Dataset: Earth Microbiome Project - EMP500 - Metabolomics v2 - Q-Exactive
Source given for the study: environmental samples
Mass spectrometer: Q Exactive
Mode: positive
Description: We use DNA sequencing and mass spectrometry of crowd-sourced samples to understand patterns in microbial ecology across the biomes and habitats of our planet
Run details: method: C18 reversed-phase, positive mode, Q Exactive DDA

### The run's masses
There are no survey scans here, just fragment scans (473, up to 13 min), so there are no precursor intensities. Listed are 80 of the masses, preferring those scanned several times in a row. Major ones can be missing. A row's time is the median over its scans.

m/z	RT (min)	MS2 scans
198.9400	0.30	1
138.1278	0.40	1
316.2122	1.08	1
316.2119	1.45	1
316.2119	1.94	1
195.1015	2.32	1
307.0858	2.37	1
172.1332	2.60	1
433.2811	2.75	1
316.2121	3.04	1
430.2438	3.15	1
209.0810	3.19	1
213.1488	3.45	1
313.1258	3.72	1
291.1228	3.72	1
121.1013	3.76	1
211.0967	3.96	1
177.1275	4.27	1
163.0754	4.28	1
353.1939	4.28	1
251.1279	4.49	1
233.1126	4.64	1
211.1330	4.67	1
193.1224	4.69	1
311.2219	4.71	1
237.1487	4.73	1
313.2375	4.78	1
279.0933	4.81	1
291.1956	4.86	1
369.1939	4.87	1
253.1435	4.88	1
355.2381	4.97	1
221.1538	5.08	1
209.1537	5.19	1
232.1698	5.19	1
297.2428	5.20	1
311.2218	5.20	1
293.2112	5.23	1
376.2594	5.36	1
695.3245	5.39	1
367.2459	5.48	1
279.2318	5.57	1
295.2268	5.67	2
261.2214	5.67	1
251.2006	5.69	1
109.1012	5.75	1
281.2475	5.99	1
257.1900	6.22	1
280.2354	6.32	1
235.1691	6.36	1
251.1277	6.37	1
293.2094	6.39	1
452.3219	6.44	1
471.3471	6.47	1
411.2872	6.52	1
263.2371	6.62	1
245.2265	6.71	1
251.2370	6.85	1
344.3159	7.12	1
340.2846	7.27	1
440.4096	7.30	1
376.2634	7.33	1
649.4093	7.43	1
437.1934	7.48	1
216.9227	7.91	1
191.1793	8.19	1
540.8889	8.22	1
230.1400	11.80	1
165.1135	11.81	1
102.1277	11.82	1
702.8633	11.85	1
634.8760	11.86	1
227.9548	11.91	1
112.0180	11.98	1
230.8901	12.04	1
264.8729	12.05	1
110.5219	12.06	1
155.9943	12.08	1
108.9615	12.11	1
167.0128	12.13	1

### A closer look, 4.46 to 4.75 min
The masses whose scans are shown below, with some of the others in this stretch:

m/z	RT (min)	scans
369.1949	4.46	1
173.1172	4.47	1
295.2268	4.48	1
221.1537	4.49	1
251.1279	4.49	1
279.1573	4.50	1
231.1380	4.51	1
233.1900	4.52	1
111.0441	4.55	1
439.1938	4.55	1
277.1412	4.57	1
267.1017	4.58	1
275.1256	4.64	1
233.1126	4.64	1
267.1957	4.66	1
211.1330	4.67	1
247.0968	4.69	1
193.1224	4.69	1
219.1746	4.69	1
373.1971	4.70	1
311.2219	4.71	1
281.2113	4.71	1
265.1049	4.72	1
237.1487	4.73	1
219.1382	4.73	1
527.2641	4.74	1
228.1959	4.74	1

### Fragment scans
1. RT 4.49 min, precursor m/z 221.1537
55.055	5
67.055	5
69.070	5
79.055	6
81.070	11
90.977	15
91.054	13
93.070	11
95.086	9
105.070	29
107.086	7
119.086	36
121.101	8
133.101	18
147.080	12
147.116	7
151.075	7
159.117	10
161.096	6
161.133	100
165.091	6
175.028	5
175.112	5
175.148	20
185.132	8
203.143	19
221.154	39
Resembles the [M+H-H2O]+ spectrum of Dihydrojasmonic Acid (CCCCCC1C(=O)CCC1CC(=O)O, m/z 195.1380); the precursor differs by +C2H2. That gives C14H21O2+. Suggests C2H2 more (two carbons and a double bond). The link is tentative.
Assigned peaks:
55.055 = C4H7+ (C10H14O2 lost)
67.055 = C5H7+ (C9H14O2 lost)
69.070 = C5H9+ (C9H12O2 lost)
79.055 = C6H7+ (C8H14O2 lost)
81.070 = C6H9+ (C8H12O2 lost)
91.054 = C7H7+ (C7H14O2 lost)
93.070 = C7H9+ (C7H12O2 lost)
95.086 = C7H11+ (C7H10O2 lost)
105.070 = C8H9+ (C6H12O2 lost)
107.086 = C8H11+ (C6H10O2 lost)
119.086 = C9H11+ (C5H10O2 lost)
121.101 = C9H13+ (C5H8O2 lost)
133.101 = C10H13+ (C4H8O2 lost)
147.080 = C10H11O+ (C4H10O lost)
147.116 = C11H15+ (C3H6O2 lost)
151.075 = C9H11O2+ (C5H10 lost)
159.117 = C12H15+ (C2H6O2 lost)
161.096 = C11H13O+ (C3H8O lost)
161.133 = C12H17+ (C2H4O2 lost)
165.091 = C10H13O2+ (C4H8 lost)
175.148 = C13H19+ (CH2O2 lost)
185.132 = C14H17+ (2 H2O lost)
203.143 = C14H19O+ (H2O lost)
221.154 = C14H21O2+ (precursor)

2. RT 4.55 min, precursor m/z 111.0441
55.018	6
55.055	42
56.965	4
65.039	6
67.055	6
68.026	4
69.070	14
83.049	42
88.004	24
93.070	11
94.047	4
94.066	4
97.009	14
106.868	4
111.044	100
Ion formula C6H7O2+; adduct and structure open. Confidence 0.99.
Assigned peaks:
55.018 = C3H3O+ (C3H4O lost)
55.055 = C4H7+ (C2O2 lost)
65.039 = C5H5+ (CH2O2 lost)
67.055 = C5H7+ (CO2 lost)
83.049 = C5H7O+ (CO lost)
111.044 = C6H7O2+ (precursor)

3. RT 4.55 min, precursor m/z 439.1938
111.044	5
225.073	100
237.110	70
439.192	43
Ion formula probably C20H32NaO9+. Confidence 0.50.
Assigned peaks:
111.044 = C6H7O2+
225.073 = C9H14NaO5+
237.110 = C11H18NaO4+
439.192 = C20H32NaO9+ (precursor)

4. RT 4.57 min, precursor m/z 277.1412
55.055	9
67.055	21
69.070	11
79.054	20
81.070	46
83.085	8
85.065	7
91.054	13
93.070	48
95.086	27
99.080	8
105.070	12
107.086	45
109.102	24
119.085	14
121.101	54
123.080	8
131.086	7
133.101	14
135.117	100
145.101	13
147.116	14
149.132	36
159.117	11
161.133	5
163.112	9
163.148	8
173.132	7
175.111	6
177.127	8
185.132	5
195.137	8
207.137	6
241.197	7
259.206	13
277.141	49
Likely formula C14H22O4 ([M+Na]+, ion C14H22NaO4+). Confidence 0.89.
Assigned peaks:
55.055 = C4H7+
67.055 = C5H7+
69.070 = C5H9+
79.054 = C6H7+ (C8H15NaO4 lost)
81.070 = C6H9+ (C8H13NaO4 lost)
83.085 = C6H11+ (C8H11NaO4 lost)
85.065 = C5H9O+ (C9H13NaO3 lost)
91.054 = C7H7+ (C7H15NaO4 lost)
93.070 = C7H9+ (C7H13NaO4 lost)
95.086 = C7H11+ (C7H11NaO4 lost)
99.080 = C6H11O+ (C8H11NaO3 lost)
105.070 = C8H9+ (C6H13NaO4 lost)
107.086 = C8H11+ (C6H11NaO4 lost)
109.102 = C8H13+ (C6H9NaO4 lost)
119.085 = C9H11+ (C5H11NaO4 lost)
121.101 = C9H13+ (C5H9NaO4 lost)
123.080 = C8H11O+ (C6H11NaO3 lost)
131.086 = C10H11+
133.101 = C10H13+ (C4H9NaO4 lost)
135.117 = C10H15+ (C4H7NaO4 lost)
145.101 = C11H13+
147.116 = C11H15+ (C3H7NaO4 lost)
149.132 = C11H17+ (C3H5NaO4 lost)
159.117 = C12H15+
161.133 = C12H17+ (C2H5NaO4 lost)
163.112 = C11H15O+ (C3H7NaO3 lost)
163.148 = C12H19+ (C2H3NaO4 lost)
173.132 = C13H17+
177.127 = C12H17O+ (C2H5NaO3 lost)
185.132 = C14H17+
195.137 = C12H19O2+ (C2H3NaO2 lost)
207.137 = C13H19O2+ (CH3NaO2 lost)
277.141 = C14H22NaO4+ (precursor)

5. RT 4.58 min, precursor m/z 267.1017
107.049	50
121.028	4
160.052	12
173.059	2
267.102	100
Ion formula C17H15O3+; adduct and structure open. Confidence 1.00. Class: Benzopyrans.
Assigned peaks:
107.049 = C7H7O+ (C10H8O2 lost)
121.028 = C7H5O2+ (C10H10O lost)
160.052 = C10H8O2+•
173.059 = C11H9O2+ (C6H6O lost)
267.102 = C17H15O3+ (precursor)

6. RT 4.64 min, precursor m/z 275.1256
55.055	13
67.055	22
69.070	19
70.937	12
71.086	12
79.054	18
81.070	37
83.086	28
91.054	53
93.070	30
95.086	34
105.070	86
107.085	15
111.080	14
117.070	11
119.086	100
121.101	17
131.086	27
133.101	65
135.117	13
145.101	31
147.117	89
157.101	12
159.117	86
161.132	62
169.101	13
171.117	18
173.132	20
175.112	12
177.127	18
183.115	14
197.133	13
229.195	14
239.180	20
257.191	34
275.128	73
Ion formula probably C14H20NaO4+. Confidence 0.69.
Assigned peaks:
55.055 = C4H7+
67.055 = C5H7+
69.070 = C5H9+
71.086 = C5H11+
79.054 = C6H7+ (C8H13NaO4 lost)
81.070 = C6H9+ (C8H11NaO4 lost)
83.086 = C6H11+ (C8H9NaO4 lost)
91.054 = C7H7+ (C7H13NaO4 lost)
93.070 = C7H9+ (C7H11NaO4 lost)
95.086 = C7H11+ (C7H9NaO4 lost)
105.070 = C8H9+ (C6H11NaO4 lost)
107.085 = C8H11+ (C6H9NaO4 lost)
111.080 = C7H11O+ (C7H9NaO3 lost)
117.070 = C9H9+ (C5H11NaO4 lost)
119.086 = C9H11+ (C5H9NaO4 lost)
121.101 = C9H13+ (C5H7NaO4 lost)
131.086 = C10H11+ (C4H9NaO4 lost)
133.101 = C10H13+ (C4H7NaO4 lost)
135.117 = C10H15+ (C4H5NaO4 lost)
145.101 = C11H13+ (C3H7NaO4 lost)
147.117 = C11H15+ (C3H5NaO4 lost)
157.101 = C12H13+
159.117 = C12H15+ (C2H5NaO4 lost)
161.132 = C12H17+ (C2H3NaO4 lost)
169.101 = C13H13+
171.117 = C13H15+
173.132 = C13H17+ (CH3NaO4 lost)
175.112 = C12H15O+ (C2H5NaO3 lost)
177.127 = C12H17O+ (C2H3NaO3 lost)
275.128 = C14H20NaO4+ (precursor)

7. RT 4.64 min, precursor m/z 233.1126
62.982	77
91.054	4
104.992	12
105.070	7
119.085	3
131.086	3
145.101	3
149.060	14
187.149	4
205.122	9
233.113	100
Low-mass fragments fit 105.070 C8H9+.

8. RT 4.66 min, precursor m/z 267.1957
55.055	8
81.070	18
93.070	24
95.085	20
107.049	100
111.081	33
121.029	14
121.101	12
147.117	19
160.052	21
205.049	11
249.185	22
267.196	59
Ion formula C16H27O3+; adduct and structure open. Confidence 0.98.
Assigned peaks:
55.055 = C4H7+
81.070 = C6H9+ (C10H18O3 lost)
93.070 = C7H9+ (C9H18O3 lost)
95.085 = C7H11+ (C9H16O3 lost)
107.049 = C7H7O+ (C9H20O2 lost)
111.081 = C7H11O+ (C9H16O2 lost)
121.029 = C7H5O2+
121.101 = C9H13+ (C7H14O3 lost)
147.117 = C11H15+ (C5H12O3 lost)
249.185 = C16H25O2+ (H2O lost)
267.196 = C16H27O3+ (precursor)

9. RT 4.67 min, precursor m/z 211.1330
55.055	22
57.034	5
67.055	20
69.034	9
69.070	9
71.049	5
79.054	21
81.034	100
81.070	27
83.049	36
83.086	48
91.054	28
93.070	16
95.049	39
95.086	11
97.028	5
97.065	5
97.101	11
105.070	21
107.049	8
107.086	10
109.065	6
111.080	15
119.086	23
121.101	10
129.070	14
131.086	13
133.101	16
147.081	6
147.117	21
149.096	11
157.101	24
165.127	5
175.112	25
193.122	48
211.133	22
Ion formula C12H19O3+; adduct and structure open. Confidence 1.00.
Assigned peaks:
55.055 = C4H7+ (C8H12O3 lost)
57.034 = C3H5O+ (C9H14O2 lost)
67.055 = C5H7+ (C7H12O3 lost)
69.034 = C4H5O+ (C8H14O2 lost)
69.070 = C5H9+ (C7H10O3 lost)
71.049 = C4H7O+ (C8H12O2 lost)
79.054 = C6H7+ (C6H12O3 lost)
81.034 = C5H5O+ (C7H14O2 lost)
81.070 = C6H9+ (C6H10O3 lost)
83.049 = C5H7O+ (C7H12O2 lost)
83.086 = C6H11+ (C6H8O3 lost)
91.054 = C7H7+ (C5H12O3 lost)
93.070 = C7H9+ (C5H10O3 lost)
95.049 = C6H7O+ (C6H12O2 lost)
95.086 = C7H11+ (C5H8O3 lost)
97.028 = C5H5O2+ (C7H14O lost)
97.065 = C6H9O+ (C6H10O2 lost)
97.101 = C7H13+ (C5H6O3 lost)
105.070 = C8H9+ (C4H10O3 lost)
107.049 = C7H7O+ (C5H12O2 lost)
107.086 = C8H11+ (C4H8O3 lost)
109.065 = C7H9O+ (C5H10O2 lost)
111.080 = C7H11O+ (C5H8O2 lost)
119.086 = C9H11+ (C3H8O3 lost)
121.101 = C9H13+ (C3H6O3 lost)
129.070 = C10H9+
131.086 = C10H11+
133.101 = C10H13+ (C2H6O3 lost)
147.081 = C10H11O+
147.117 = C11H15+ (CH2O2 + H2O lost)
149.096 = C10H13O+ (C2H6O2 lost)
157.101 = C12H13+ (3 H2O lost)
165.127 = C11H17O+ (CH2O2 lost)
175.112 = C12H15O+ (2 H2O lost)
193.122 = C12H17O2+ (H2O lost)
211.133 = C12H19O3+ (precursor)

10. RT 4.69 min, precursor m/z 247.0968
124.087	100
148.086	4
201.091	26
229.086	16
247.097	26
Ion formula C14H15O4+; adduct and structure open. A better scan would help confirm this.

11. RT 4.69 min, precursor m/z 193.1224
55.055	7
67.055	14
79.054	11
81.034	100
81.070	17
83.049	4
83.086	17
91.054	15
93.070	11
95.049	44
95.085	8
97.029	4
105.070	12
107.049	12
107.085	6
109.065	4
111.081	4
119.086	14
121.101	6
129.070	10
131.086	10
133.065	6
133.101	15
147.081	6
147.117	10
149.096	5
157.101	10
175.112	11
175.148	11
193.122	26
Ion formula C12H17O2+; adduct and structure open. Confidence 1.00.
Assigned peaks:
55.055 = C4H7+ (C8H10O2 lost)
67.055 = C5H7+ (C7H10O2 lost)
79.054 = C6H7+ (C6H10O2 lost)
81.034 = C5H5O+ (C7H12O lost)
81.070 = C6H9+ (C6H8O2 lost)
83.049 = C5H7O+ (C7H10O lost)
83.086 = C6H11+ (C6H6O2 lost)
91.054 = C7H7+ (C5H10O2 lost)
93.070 = C7H9+ (C5H8O2 lost)
95.049 = C6H7O+ (C6H10O lost)
95.085 = C7H11+ (C5H6O2 lost)
97.029 = C5H5O2+ (C7H12 lost)
105.070 = C8H9+ (C4H8O2 lost)
107.049 = C7H7O+ (C5H10O lost)
107.085 = C8H11+ (C4H6O2 lost)
109.065 = C7H9O+ (C5H8O lost)
111.081 = C7H11O+ (C5H6O lost)
119.086 = C9H11+ (C3H6O2 lost)
121.101 = C9H13+ (C3H4O2 lost)
129.070 = C10H9+
131.086 = C10H11+ (C2H6O2 lost)
133.065 = C9H9O+ (C3H8O lost)
133.101 = C10H13+ (C2H4O2 lost)
147.081 = C10H11O+ (C2H6O lost)
147.117 = C11H15+ (CH2O2 lost)
149.096 = C10H13O+ (C2H4O lost)
157.101 = C12H13+ (2 H2O lost)
175.112 = C12H15O+ (H2O lost)
193.122 = C12H17O2+ (precursor)

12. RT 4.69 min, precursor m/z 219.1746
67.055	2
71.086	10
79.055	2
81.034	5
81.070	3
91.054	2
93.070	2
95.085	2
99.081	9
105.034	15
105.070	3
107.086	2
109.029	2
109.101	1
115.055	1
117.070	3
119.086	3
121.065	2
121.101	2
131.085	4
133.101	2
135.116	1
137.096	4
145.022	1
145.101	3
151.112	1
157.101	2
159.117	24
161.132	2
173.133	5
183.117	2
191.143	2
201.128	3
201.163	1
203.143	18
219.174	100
Ion formula C15H23O+; adduct and structure open. Confidence 1.00.
Assigned peaks:
67.055 = C5H7+ (C10H16O lost)
71.086 = C5H11+ (C10H12O lost)
79.055 = C6H7+ (C9H16O lost)
81.034 = C5H5O+ (C10H18 lost)
81.070 = C6H9+ (C9H14O lost)
91.054 = C7H7+ (C8H16O lost)
93.070 = C7H9+ (C8H14O lost)
95.085 = C7H11+ (C8H12O lost)
99.081 = C6H11O+ (C9H12 lost)
105.034 = C7H5O+ (C8H18 lost)
105.070 = C8H9+ (C7H14O lost)
107.086 = C8H11+ (C7H12O lost)
109.101 = C8H13+ (C7H10O lost)
115.055 = C9H7+
117.070 = C9H9+ (C6H14O lost)
119.086 = C9H11+ (C6H12O lost)
121.065 = C8H9O+ (C7H14 lost)
121.101 = C9H13+ (C6H10O lost)
131.085 = C10H11+ (C5H12O lost)
133.101 = C10H13+ (C5H10O lost)
135.116 = C10H15+ (C5H8O lost)
137.096 = C9H13O+ (C6H10 lost)
145.101 = C11H13+ (C4H10O lost)
151.112 = C10H15O+ (C5H8 lost)
157.101 = C12H13+
159.117 = C12H15+ (C3H8O lost)
161.132 = C12H17+ (C3H6O lost)
173.133 = C13H17+ (C2H6O lost)
191.143 = C13H19O+ (C2H4 lost)
203.143 = C14H19O+ (CH4 lost)
219.174 = C15H23O+ (precursor)

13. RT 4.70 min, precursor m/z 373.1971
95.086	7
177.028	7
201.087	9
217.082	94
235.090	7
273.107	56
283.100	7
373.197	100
Ion formula probably C20H30NaO5+. A better scan would help confirm this.

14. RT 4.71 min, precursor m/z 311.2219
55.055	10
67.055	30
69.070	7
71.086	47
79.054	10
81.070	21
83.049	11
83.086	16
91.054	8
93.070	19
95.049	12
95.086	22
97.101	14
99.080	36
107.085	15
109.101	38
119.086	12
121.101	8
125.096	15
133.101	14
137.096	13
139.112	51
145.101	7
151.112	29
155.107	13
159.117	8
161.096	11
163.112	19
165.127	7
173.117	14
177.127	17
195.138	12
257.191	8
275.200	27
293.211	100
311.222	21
Ion formula C18H31O4+; adduct and structure open. Confidence 1.00.
Assigned peaks:
55.055 = C4H7+
67.055 = C5H7+
69.070 = C5H9+
71.086 = C5H11+
79.054 = C6H7+
81.070 = C6H9+
83.049 = C5H7O+
83.086 = C6H11+
91.054 = C7H7+
93.070 = C7H9+
95.049 = C6H7O+
95.086 = C7H11+
97.101 = C7H13+
99.080 = C6H11O+
107.085 = C8H11+
109.101 = C8H13+
119.086 = C9H11+ (C9H20O4 lost)
121.101 = C9H13+ (C9H18O4 lost)
125.096 = C8H13O+ (C10H18O3 lost)
133.101 = C10H13+ (C8H18O4 lost)
137.096 = C9H13O+ (C9H18O3 lost)
139.112 = C9H15O+ (C9H16O3 lost)
145.101 = C11H13+
151.112 = C10H15O+ (C8H16O3 lost)
155.107 = C9H15O2+ (C9H16O2 lost)
159.117 = C12H15+
161.096 = C11H13O+
163.112 = C11H15O+ (C7H16O3 lost)
165.127 = C11H17O+ (C7H14O3 lost)
173.117 = C9H17O3+ (C9H14O lost)
177.127 = C12H17O+ (C6H14O3 lost)
195.138 = C12H19O2+ (C6H12O2 lost)
257.191 = C18H25O+ (3 H2O lost)
275.200 = C18H27O2+ (2 H2O lost)
293.211 = C18H29O3+ (H2O lost)
311.222 = C18H31O4+ (precursor)

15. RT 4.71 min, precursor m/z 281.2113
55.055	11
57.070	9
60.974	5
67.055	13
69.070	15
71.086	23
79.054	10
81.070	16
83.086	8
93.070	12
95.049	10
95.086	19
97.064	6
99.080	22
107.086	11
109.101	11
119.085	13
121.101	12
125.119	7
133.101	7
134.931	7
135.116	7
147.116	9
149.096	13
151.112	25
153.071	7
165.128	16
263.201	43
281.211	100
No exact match. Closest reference: FA 18:3;O ([M+H]+ 295.2268), shifted by -14.0157 (-CH2). Ion C17H29O3+, neutral C17H28O3. The link is tentative.
Assigned peaks:
55.055 = C4H7+
57.070 = C4H9+
67.055 = C5H7+
69.070 = C5H9+
71.086 = C5H11+
79.054 = C6H7+
81.070 = C6H9+
83.086 = C6H11+ (C11H18O3 lost)
93.070 = C7H9+ (C10H20O3 lost)
95.049 = C6H7O+ (C11H22O2 lost)
95.086 = C7H11+ (C10H18O3 lost)
97.064 = C6H9O+ (C11H20O2 lost)
99.080 = C6H11O+ (C11H18O2 lost)
107.086 = C8H11+ (C9H18O3 lost)
109.101 = C8H13+ (C9H16O3 lost)
119.085 = C9H11+ (C8H18O3 lost)
121.101 = C9H13+ (C8H16O3 lost)
133.101 = C10H13+ (C7H16O3 lost)
135.116 = C10H15+ (C7H14O3 lost)
147.116 = C11H15+ (C6H14O3 lost)
149.096 = C10H13O+ (C7H16O2 lost)
151.112 = C10H15O+ (C7H14O2 lost)
165.128 = C11H17O+ (C6H12O2 lost)
263.201 = C17H27O2+ (H2O lost)
281.211 = C17H29O3+ (precursor)

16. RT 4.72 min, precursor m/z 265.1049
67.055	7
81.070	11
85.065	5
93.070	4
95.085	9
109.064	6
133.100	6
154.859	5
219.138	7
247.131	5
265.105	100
Likely formula C12H18O5 ([M+Na]+, ion C12H18NaO5+). A better scan would help confirm this. Confidence 0.72.
Assigned peaks:
67.055 = C5H7+ (C7H11NaO5 lost)
81.070 = C6H9+ (C6H9NaO5 lost)
85.065 = C5H9O+ (C7H9NaO4 lost)
93.070 = C7H9+ (C5H9NaO5 lost)
95.085 = C7H11+ (C5H7NaO5 lost)
109.064 = C7H9O+ (C5H9NaO4 lost)
265.105 = C12H18NaO5+ (precursor)

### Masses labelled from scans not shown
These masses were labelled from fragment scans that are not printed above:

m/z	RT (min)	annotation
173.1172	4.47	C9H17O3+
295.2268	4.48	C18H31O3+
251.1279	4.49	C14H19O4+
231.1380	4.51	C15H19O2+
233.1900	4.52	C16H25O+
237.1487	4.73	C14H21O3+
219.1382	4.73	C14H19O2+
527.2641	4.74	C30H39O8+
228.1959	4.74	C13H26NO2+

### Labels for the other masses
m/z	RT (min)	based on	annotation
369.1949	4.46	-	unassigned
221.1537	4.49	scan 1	C14H21O2+
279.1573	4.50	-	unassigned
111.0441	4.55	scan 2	C6H7O2+
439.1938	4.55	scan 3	tentatively C20H32NaO9+
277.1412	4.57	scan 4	probably C14H22O4 [M+Na]+
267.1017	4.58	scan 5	C17H15O3+
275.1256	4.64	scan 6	tentatively C14H20NaO4+
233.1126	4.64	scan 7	unassigned
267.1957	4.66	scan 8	C16H27O3+
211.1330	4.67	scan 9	C12H19O3+
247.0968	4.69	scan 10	probably C14H15O4+
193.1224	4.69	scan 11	C12H17O2+
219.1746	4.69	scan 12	C15H23O+
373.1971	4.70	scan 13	tentatively C20H30NaO5+
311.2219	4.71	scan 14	C18H31O4+
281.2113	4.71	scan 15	probably C17H28O3 [M+H]+
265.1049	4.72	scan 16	probably C12H18O5 [M+Na]+